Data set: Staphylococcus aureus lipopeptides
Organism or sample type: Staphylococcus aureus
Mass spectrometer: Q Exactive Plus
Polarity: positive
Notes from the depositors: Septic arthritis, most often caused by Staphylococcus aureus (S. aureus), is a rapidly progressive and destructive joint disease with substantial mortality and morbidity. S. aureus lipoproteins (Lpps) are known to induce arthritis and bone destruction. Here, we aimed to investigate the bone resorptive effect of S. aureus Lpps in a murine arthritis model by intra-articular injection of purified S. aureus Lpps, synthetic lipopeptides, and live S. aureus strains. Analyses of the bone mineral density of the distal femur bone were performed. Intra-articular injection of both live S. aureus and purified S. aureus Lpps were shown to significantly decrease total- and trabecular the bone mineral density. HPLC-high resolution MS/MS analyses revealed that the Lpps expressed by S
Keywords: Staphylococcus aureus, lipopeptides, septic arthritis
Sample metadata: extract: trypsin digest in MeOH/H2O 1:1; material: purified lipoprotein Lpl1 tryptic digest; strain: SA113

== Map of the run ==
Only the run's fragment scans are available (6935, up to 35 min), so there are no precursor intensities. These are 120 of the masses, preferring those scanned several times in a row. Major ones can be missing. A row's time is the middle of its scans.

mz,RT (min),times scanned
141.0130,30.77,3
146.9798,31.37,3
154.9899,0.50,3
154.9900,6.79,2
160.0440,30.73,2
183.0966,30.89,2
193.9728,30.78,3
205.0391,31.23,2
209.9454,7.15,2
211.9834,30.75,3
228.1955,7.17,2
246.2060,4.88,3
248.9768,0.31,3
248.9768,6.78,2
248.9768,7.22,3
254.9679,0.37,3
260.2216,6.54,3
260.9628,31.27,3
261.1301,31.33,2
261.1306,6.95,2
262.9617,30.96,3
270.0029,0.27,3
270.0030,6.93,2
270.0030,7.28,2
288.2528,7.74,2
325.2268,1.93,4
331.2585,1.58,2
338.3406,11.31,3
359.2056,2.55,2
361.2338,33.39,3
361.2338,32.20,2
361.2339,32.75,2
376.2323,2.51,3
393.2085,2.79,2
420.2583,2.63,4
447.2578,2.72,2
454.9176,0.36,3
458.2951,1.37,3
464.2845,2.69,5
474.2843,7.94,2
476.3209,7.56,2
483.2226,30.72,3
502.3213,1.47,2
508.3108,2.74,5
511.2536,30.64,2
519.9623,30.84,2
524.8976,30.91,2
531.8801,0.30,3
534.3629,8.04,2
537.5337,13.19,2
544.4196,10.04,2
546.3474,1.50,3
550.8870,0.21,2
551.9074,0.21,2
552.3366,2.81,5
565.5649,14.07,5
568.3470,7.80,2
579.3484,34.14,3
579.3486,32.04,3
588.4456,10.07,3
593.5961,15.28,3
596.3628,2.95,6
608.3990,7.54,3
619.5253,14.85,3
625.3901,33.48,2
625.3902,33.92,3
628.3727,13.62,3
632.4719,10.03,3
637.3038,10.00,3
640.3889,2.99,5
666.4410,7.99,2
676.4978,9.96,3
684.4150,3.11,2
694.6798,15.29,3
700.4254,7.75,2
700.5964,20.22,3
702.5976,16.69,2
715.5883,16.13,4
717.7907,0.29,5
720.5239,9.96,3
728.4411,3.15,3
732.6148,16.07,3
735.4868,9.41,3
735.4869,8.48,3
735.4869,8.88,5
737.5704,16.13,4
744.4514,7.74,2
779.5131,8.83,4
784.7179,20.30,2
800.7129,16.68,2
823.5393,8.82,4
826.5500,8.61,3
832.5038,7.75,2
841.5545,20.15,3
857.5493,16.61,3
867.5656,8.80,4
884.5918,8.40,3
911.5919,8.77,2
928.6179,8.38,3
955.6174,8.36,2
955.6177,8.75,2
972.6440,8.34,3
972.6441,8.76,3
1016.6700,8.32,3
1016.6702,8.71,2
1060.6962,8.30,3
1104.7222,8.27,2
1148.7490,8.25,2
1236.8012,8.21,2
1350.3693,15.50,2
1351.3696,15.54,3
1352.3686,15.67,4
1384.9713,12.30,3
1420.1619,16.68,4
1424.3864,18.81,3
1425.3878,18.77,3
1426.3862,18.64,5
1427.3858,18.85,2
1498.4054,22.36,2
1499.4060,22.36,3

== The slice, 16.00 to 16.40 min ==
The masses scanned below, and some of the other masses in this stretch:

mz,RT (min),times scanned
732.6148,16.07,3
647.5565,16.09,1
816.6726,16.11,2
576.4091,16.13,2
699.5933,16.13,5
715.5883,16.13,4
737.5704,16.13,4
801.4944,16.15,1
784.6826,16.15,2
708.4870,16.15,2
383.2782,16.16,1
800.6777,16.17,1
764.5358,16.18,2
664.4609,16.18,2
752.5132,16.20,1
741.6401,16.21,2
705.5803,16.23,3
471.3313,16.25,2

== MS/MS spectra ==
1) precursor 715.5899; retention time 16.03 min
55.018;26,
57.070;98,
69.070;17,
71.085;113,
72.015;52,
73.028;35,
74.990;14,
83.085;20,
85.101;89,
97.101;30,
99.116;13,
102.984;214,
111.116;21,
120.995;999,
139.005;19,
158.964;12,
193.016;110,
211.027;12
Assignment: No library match. No confident formula. Fragments with one fitting formula: 85.101 C6H13+, 71.085 C5H11+, 57.070 C4H9+.

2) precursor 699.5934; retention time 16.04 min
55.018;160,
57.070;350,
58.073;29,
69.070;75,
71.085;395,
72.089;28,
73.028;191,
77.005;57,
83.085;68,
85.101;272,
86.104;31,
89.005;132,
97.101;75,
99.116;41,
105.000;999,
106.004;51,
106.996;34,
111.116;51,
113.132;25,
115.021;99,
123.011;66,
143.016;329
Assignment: Ion formula probably C42H83O5S+. A better scan would help confirm this.
Annotated peaks: 55.018 C3H3O+; 57.070 C4H9+; 69.070 C5H9+; 71.085 C5H11+; 73.028 C3H5O2+; 77.005 C2H5OS+; 83.085 C6H11+; 85.101 C6H13+; 89.005 C3H5OS+; 97.101 C7H13+; 99.116 C7H15+; 105.000 C3H5O2S+; 111.116 C8H15+; 115.021 C5H7OS+; 123.011 C3H7O3S+; 143.016 C6H7O2S+
Ranked candidates for C42H82O5S [M+H]+: octadecyl 3-(3-octadecoxy-3-oxopropyl)sulfinylpropanoate, CCCCCCCCCCCCCCCCCCOC(=O)CCS(=O)CCC(=O)OCCCCCCCCCCCCCCCCCC 17%; something else 83%

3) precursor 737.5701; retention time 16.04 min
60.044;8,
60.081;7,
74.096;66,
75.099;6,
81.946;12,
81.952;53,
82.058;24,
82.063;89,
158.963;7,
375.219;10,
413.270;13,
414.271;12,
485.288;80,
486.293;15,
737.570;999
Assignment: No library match. No confident formula. Fragments with one fitting formula: 74.096 C4H12N+, 60.081 C3H10N+, 60.044 C2H6NO+.

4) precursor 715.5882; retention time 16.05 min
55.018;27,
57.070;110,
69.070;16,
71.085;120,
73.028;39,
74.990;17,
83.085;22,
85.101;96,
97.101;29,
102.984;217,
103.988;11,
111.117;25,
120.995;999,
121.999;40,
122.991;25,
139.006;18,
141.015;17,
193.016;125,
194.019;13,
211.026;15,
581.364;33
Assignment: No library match. Candidate ion formulas, none certain: C42H83O6S+ 0.10. Fragments with one fitting formula: 85.101 C6H13+, 71.085 C5H11+, 57.070 C4H9+.

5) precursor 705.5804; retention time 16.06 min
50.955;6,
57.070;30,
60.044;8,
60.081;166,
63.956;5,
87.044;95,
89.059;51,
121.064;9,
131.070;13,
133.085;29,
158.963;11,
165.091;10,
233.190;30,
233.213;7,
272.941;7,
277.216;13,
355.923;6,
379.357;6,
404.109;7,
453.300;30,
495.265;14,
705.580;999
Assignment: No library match. No confident formula. Fragments with one fitting formula: 165.091 C10H13O2+, 133.085 C6H13O3+, 131.070 C6H11O3+, 89.059 C4H9O2+, 87.044 C4H7O2+, 60.081 C3H10N+, 60.044 C2H6NO+, 57.070 C4H9+.

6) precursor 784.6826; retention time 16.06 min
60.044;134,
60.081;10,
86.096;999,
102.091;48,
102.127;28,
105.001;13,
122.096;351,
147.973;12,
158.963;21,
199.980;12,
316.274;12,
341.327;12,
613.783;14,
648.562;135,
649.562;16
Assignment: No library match. No confident formula. Fragments with one fitting formula: 122.096 C8H12N+, 86.096 C5H12N+, 60.044 C2H6NO+.

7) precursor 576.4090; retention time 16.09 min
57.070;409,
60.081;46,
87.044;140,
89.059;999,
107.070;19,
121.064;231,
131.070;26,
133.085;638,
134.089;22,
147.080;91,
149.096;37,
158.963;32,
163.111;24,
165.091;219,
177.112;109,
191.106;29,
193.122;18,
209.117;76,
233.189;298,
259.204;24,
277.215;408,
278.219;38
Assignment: Tentatively Anapoe-X-114, CC(C)(C)CC(C)(C)c1ccc(OCCOCCOCCOCCOCCOCCOCCOCCO)cc1 or a related isomer (C30H54O9, [M+NH4]+).
Annotated peaks: 57.070 C4H9+; 87.044 C4H7O2+; 89.059 C4H9O2+; 121.064 C8H9O+; 133.085 C6H13O3+; 147.080 C10H11O+; 165.091 C10H13O2+; 177.112 C8H17O4+; 209.117 C12H17O3+; 233.189 C16H25O+; 277.215 C18H29O2+
Ranked candidates for C30H54O9 [M+NH4]+: Anapoe-X-114, CC(C)(C)CC(C)(C)c1ccc(OCCOCCOCCOCCOCCOCCOCCOCCO)cc1 38%; CCCCCCCCc1ccc(OCCOCCOCCOCCOCCOCCOCCOCCO)cc1 11%; something else 51%

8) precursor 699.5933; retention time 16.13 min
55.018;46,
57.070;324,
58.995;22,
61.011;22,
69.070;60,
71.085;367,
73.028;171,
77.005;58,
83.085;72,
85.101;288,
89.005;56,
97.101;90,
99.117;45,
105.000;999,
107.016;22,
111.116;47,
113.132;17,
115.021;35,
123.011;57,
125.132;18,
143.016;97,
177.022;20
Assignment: Ion formula probably C42H83O5S+.
Annotated peaks: 55.018 C3H3O+; 57.070 C4H9+; 69.070 C5H9+; 71.085 C5H11+; 73.028 C3H5O2+; 77.005 C2H5OS+; 83.085 C6H11+; 85.101 C6H13+; 89.005 C3H5OS+; 97.101 C7H13+; 99.117 C7H15+; 105.000 C3H5O2S+; 111.116 C8H15+; 123.011 C3H7O3S+; 143.016 C6H7O2S+

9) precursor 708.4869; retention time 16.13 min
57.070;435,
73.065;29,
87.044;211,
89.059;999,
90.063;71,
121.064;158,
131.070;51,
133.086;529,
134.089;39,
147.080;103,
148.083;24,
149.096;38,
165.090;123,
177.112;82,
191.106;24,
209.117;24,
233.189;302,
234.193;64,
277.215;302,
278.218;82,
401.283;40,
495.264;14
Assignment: [M+NH4]+ of C36H66O12, probably Octoxynol-11, CC(C)(C)CC(C)(C)c1ccc(OCCOCCOCCOCCOCCOCCOCCOCCOCCOCCOCCO)cc1.
Annotated peaks: 57.070 C4H9+ from *C(C)(C)C; 87.044 C4H7O2+; 89.059 C4H9O2+ from *CCOCCO; 121.064 C8H9O+; 131.070 C6H11O3+; 133.086 C6H13O3+ from *CCOCCOCCO; 147.080 C10H11O+; 165.090 C10H13O2+; 177.112 C8H17O4+ from *CCOCCOCCOCCO; 233.189 C16H25O+ from *CCOc1ccc(C(C)(C)CC(C)(C)C)cc1; 277.215 C18H29O2+ from *CCOCCOc1ccc(C(C)(C)CC(C)(C)C)cc1
Ranked candidates for C36H66O12 [M+NH4]+: Octoxynol-11, CC(C)(C)CC(C)(C)c1ccc(OCCOCCOCCOCCOCCOCCOCCOCCOCCOCCOCCO)cc1 76%; CCCCCCCCc1ccc(OCCOCCOCCOCCOCCOCCOCCOCCOCCOCCOCCO)cc1 3%; something else 21%

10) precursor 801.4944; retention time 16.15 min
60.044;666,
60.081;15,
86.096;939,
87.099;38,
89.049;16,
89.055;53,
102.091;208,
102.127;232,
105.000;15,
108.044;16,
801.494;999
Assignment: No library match. No confident formula. Fragments with one fitting formula: 102.127 C6H16N+, 102.091 C5H12NO+, 86.096 C5H12N+, 60.044 C2H6NO+.

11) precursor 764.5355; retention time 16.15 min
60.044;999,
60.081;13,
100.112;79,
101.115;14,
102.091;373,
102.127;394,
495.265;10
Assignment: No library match. No confident formula. Fragments with one fitting formula: 102.127 C6H16N+, 102.091 C5H12NO+, 100.112 C6H14N+, 60.044 C2H6NO+.

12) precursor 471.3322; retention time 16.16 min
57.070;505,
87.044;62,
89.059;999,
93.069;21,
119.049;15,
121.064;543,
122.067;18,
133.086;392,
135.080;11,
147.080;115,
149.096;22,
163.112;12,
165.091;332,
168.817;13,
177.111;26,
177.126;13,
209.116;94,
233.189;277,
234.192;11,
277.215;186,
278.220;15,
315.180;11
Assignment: [M+H]+ of C26H46O7; best candidate, uncertain: CC(C)(C)CC(C)(C)c1ccc(OCCOCCOCCOCCOCCOCCO)cc1.
Annotated peaks: 57.070 C4H9+; 87.044 C4H7O2+; 121.064 C8H9O+; 147.080 C10H11O+; 165.091 C10H13O2+; 209.116 C12H17O3+; 233.189 C16H25O+; 277.215 C18H29O2+
Ranked candidates for C26H46O7 [M+H]+: CC(C)(C)CC(C)(C)c1ccc(OCCOCCOCCOCCOCCOCCO)cc1 56%; something else 44%

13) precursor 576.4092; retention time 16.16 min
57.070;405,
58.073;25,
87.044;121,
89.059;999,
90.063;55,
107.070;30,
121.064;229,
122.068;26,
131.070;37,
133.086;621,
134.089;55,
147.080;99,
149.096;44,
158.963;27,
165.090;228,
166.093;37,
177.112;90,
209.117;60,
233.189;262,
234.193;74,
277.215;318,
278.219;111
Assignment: [M+NH4]+ of C30H54O9, probably Anapoe-X-114, CC(C)(C)CC(C)(C)c1ccc(OCCOCCOCCOCCOCCOCCOCCOCCO)cc1.
Annotated peaks: 57.070 C4H9+ from *C(C)(C)C; 87.044 C4H7O2+; 89.059 C4H9O2+ from *CCOCCO; 121.064 C8H9O+; 133.086 C6H13O3+ from *CCOCCOCCO; 147.080 C10H11O+; 149.096 C10H13O+; 165.090 C10H13O2+; 177.112 C8H17O4+ from *CCOCCOCCOCCO; 209.117 C12H17O3+; 233.189 C16H25O+ from *CCOc1ccc(C(C)(C)CC(C)(C)C)cc1; 277.215 C18H29O2+ from *CCOCCOc1ccc(C(C)(C)CC(C)(C)C)cc1
Ranked candidates for C30H54O9 [M+NH4]+: Anapoe-X-114, CC(C)(C)CC(C)(C)c1ccc(OCCOCCOCCOCCOCCOCCOCCOCCO)cc1 72%; something else 28%

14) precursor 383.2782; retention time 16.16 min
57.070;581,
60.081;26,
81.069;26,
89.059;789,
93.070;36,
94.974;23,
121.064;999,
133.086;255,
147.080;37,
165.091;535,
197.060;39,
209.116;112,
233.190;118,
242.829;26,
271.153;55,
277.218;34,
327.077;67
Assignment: [M+H]+ of C22H38O5, probably Triton X-45(n=4), CC(C)(C)CC(C)(C)c1ccc(OCCOCCOCCOCCO)cc1.
Annotated peaks: 57.070 C4H9+ from *C(C)(C)C; 121.064 C8H9O+; 165.091 C10H13O2+; 209.116 C12H17O3+; 233.190 C16H25O+ from *CCOc1ccc(C(C)(C)CC(C)(C)C)cc1; 271.153 C14H23O5+ from *c1ccc(OCCOCCOCCOCCO)cc1
Ranked candidates for C22H38O5 [M+H]+: Triton X-45(n=4), CC(C)(C)CC(C)(C)c1ccc(OCCOCCOCCOCCO)cc1 76%; something else 24%

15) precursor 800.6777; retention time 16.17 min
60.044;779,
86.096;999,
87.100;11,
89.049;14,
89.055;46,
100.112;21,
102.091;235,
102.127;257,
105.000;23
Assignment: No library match. No confident formula. Fragments with one fitting formula: 102.127 C6H16N+, 102.091 C5H12NO+, 86.096 C5H12N+, 60.044 C2H6NO+.

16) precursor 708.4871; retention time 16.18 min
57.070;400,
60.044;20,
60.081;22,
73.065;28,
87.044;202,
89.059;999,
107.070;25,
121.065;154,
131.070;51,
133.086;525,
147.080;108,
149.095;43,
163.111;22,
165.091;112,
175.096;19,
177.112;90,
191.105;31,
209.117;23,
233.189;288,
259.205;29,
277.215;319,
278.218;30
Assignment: [M+NH4]+ of C36H66O12, probably Octoxynol-11, CC(C)(C)CC(C)(C)c1ccc(OCCOCCOCCOCCOCCOCCOCCOCCOCCOCCOCCO)cc1. Class: Benzene and substituted derivatives.
Annotated peaks: 57.070 C4H9+ from *C(C)(C)C; 87.044 C4H7O2+; 89.059 C4H9O2+ from *CCOCCO; 121.065 C8H9O+; 131.070 C6H11O3+; 133.086 C6H13O3+ from *CCOCCOCCO; 147.080 C10H11O+; 149.095 C10H13O+; 165.091 C10H13O2+; 177.112 C8H17O4+ from *CCOCCOCCOCCO; 233.189 C16H25O+ from *CCOc1ccc(C(C)(C)CC(C)(C)C)cc1; 277.215 C18H29O2+ from *CCOCCOc1ccc(C(C)(C)CC(C)(C)C)cc1
Ranked candidates for C36H66O12 [M+NH4]+: Octoxynol-11, CC(C)(C)CC(C)(C)c1ccc(OCCOCCOCCOCCOCCOCCOCCOCCOCCOCCOCCO)cc1 76%; CCCCCCCCc1ccc(OCCOCCOCCOCCOCCOCCOCCOCCOCCOCCOCCO)cc1 3%; something else 21%

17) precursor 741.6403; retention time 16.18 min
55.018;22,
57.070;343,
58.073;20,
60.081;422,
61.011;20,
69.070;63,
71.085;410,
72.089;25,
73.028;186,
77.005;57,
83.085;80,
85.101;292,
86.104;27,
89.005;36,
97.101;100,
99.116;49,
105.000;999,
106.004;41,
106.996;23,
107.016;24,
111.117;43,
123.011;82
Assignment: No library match. No confident formula. Fragments with one fitting formula: 97.101 C7H13+, 85.101 C6H13+, 83.085 C6H11+, 73.028 C3H5O2+, 71.085 C5H11+, 69.070 C5H9+, 60.081 C3H10N+, 57.070 C4H9+.

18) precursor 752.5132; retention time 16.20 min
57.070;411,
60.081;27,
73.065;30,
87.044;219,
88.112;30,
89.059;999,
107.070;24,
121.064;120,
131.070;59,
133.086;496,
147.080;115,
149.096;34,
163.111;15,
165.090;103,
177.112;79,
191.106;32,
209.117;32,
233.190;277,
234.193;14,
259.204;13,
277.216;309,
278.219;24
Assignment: [M+NH4]+ of C38H70O13, probably CC(C)(C)CC(C)(C)c1ccc(OCCOCCOCCOCCOCCOCCOCCOCCOCCOCCOCCOCCO)cc1.
Annotated peaks: 57.070 C4H9+ from *C(C)(C)C; 87.044 C4H7O2+; 89.059 C4H9O2+ from *CCOCCO; 121.064 C8H9O+; 131.070 C6H11O3+; 133.086 C6H13O3+ from *CCOCCOCCO; 147.080 C10H11O+; 165.090 C10H13O2+; 177.112 C8H17O4+ from *CCOCCOCCOCCO; 233.190 C16H25O+ from *CCOc1ccc(C(C)(C)CC(C)(C)C)cc1; 277.216 C18H29O2+ from *CCOCCOc1ccc(C(C)(C)CC(C)(C)C)cc1
Ranked candidates for C38H70O13 [M+NH4]+: CC(C)(C)CC(C)(C)c1ccc(OCCOCCOCCOCCOCCOCCOCCOCCOCCOCCOCCOCCO)cc1 75%; CCCCCCCCc1ccc(OCCOCCOCCOCCOCCOCCOCCOCCOCCOCCOCCOCCO)cc1 4%; something else 21%

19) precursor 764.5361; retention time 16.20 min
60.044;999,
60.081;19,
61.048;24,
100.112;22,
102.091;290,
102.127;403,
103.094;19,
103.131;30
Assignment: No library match. No confident formula. Fragments with one fitting formula: 102.127 C6H16N+, 102.091 C5H12NO+, 60.044 C2H6NO+.

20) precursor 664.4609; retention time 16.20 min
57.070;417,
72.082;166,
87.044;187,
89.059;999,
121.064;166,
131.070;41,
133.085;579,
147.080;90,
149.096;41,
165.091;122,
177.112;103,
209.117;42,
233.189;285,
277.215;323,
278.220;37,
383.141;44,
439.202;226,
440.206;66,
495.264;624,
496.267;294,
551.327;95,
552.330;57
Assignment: Ion formula probably C34H66NO11+.
Annotated peaks: 57.070 C4H9+; 87.044 C4H7O2+; 89.059 C4H9O2+; 121.064 C8H9O+; 131.070 C6H11O3+; 133.085 C6H13O3+; 147.080 C10H11O+; 149.096 C10H13O+; 165.091 C10H13O2+; 177.112 C8H17O4+; 209.117 C12H17O3+; 233.189 C16H25O+; 277.215 C18H29O2+

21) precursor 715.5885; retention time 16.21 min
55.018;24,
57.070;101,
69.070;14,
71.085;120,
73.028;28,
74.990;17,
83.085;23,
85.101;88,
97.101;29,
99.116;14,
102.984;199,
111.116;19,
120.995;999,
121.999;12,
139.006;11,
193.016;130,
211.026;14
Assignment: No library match. Candidate ion formulas, none certain: C42H83O6S+ 0.15. Fragments with one fitting formula: 85.101 C6H13+, 71.085 C5H11+, 57.070 C4H9+.

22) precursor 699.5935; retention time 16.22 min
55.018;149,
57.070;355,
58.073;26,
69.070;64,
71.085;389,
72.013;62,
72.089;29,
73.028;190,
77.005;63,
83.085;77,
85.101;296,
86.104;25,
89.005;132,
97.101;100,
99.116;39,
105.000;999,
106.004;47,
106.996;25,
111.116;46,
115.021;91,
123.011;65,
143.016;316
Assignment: Ion formula probably C42H83O5S+. A better scan would help confirm this.
Annotated peaks: 55.018 C3H3O+; 57.070 C4H9+; 69.070 C5H9+; 71.085 C5H11+; 73.028 C3H5O2+; 77.005 C2H5OS+; 83.085 C6H11+; 85.101 C6H13+; 89.005 C3H5OS+; 97.101 C7H13+; 105.000 C3H5O2S+; 111.116 C8H15+; 115.021 C5H7OS+; 123.011 C3H7O3S+; 143.016 C6H7O2S+
Ranked candidates for C42H82O5S [M+H]+: octadecyl 3-(3-octadecoxy-3-oxopropyl)sulfinylpropanoate, CCCCCCCCCCCCCCCCCCOC(=O)CCS(=O)CCC(=O)OCCCCCCCCCCCCCCCCCC 17%; something else 83%

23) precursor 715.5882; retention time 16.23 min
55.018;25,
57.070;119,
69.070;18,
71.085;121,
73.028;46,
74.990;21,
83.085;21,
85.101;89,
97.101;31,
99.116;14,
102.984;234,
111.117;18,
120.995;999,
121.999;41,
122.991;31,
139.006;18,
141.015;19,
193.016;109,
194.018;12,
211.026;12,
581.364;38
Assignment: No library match. Candidate ion formulas, none certain: C42H83O6S+ 0.19. Fragments with one fitting formula: 85.101 C6H13+, 71.085 C5H11+, 57.070 C4H9+.

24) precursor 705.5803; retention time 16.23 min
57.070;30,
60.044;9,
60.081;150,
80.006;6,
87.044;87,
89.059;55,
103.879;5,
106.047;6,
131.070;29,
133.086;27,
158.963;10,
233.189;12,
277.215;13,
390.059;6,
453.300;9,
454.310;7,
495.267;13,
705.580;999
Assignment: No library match. No confident formula. Fragments with one fitting formula: 133.086 C6H13O3+, 131.070 C6H11O3+, 89.059 C4H9O2+, 87.044 C4H7O2+, 60.081 C3H10N+, 60.044 C2H6NO+, 57.070 C4H9+.

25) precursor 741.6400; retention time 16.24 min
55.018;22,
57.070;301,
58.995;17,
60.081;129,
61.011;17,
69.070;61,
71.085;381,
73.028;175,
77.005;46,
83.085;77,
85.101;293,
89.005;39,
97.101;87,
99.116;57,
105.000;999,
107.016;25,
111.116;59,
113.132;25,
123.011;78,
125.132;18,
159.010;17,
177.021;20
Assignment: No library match. No confident formula. Fragments with one fitting formula: 111.116 C8H15+, 99.116 C7H15+, 97.101 C7H13+, 85.101 C6H13+, 83.085 C6H11+, 73.028 C3H5O2+, 71.085 C5H11+, 69.070 C5H9+, 60.081 C3H10N+, 57.070 C4H9+.

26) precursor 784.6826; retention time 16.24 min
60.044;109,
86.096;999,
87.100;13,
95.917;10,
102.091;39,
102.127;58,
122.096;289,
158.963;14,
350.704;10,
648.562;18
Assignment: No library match. No confident formula. Fragments with one fitting formula: 122.096 C8H12N+, 102.127 C6H16N+, 86.096 C5H12N+, 60.044 C2H6NO+.

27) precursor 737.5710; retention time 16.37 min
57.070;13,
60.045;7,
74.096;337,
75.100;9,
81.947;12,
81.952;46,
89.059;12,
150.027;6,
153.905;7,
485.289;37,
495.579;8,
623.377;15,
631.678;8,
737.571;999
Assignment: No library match. Candidate ion formulas, none certain: C48H73N4O2+ 0.08. Fragments with one fitting formula: 74.096 C4H12N+.

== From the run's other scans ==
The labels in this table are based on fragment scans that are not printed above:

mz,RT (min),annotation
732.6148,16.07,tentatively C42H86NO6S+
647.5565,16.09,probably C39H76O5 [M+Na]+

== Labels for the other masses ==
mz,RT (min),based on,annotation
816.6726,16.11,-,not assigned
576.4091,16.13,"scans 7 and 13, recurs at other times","likely Anapoe-X-114, C30H54O9 [M+NH4]+, usually a lab contaminant (perhaps background, or a peak's tail)"
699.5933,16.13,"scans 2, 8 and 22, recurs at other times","tentatively C42H83O5S+ (perhaps background, or a peak's tail)"
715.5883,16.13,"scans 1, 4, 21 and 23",not assigned
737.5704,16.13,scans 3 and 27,not assigned
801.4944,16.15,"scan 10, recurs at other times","not assigned (perhaps background, or a peak's tail)"
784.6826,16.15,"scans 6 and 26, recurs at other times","not assigned (perhaps background, or a peak's tail)"
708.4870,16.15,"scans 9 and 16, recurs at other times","likely Octoxynol-11, C36H66O12 [M+NH4]+, usually a lab contaminant (perhaps background, or a peak's tail)"
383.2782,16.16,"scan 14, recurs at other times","likely Triton X-45(n=4), C22H38O5 [M+H]+, usually a lab contaminant (perhaps background, or a peak's tail)"
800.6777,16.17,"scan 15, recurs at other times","not assigned (perhaps background, or a peak's tail)"
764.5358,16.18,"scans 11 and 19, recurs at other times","not assigned (perhaps background, or a peak's tail)"
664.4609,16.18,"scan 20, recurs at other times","tentatively C34H66NO11+ (perhaps background, or a peak's tail)"
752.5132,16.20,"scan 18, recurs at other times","likely CC(C)(C)CC(C)(C)c1ccc(OCCOCCOCCOCCOCCOCCOCCOCCOCCOCCOCCOCCO)cc1, C38H70O13 [M+NH4]+, usually a lab contaminant (perhaps background, or a peak's tail)"
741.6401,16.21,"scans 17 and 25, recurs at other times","not assigned (perhaps background, or a peak's tail)"
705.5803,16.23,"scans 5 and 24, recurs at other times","not assigned (perhaps background, or a peak's tail)"
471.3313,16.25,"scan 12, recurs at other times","tentatively CC(C)(C)CC(C)(C)c1ccc(OCCOCCOCCOCCOCCOCCO)cc1, C26H46O7 [M+H]+, usually a lab contaminant (perhaps background, or a peak's tail)"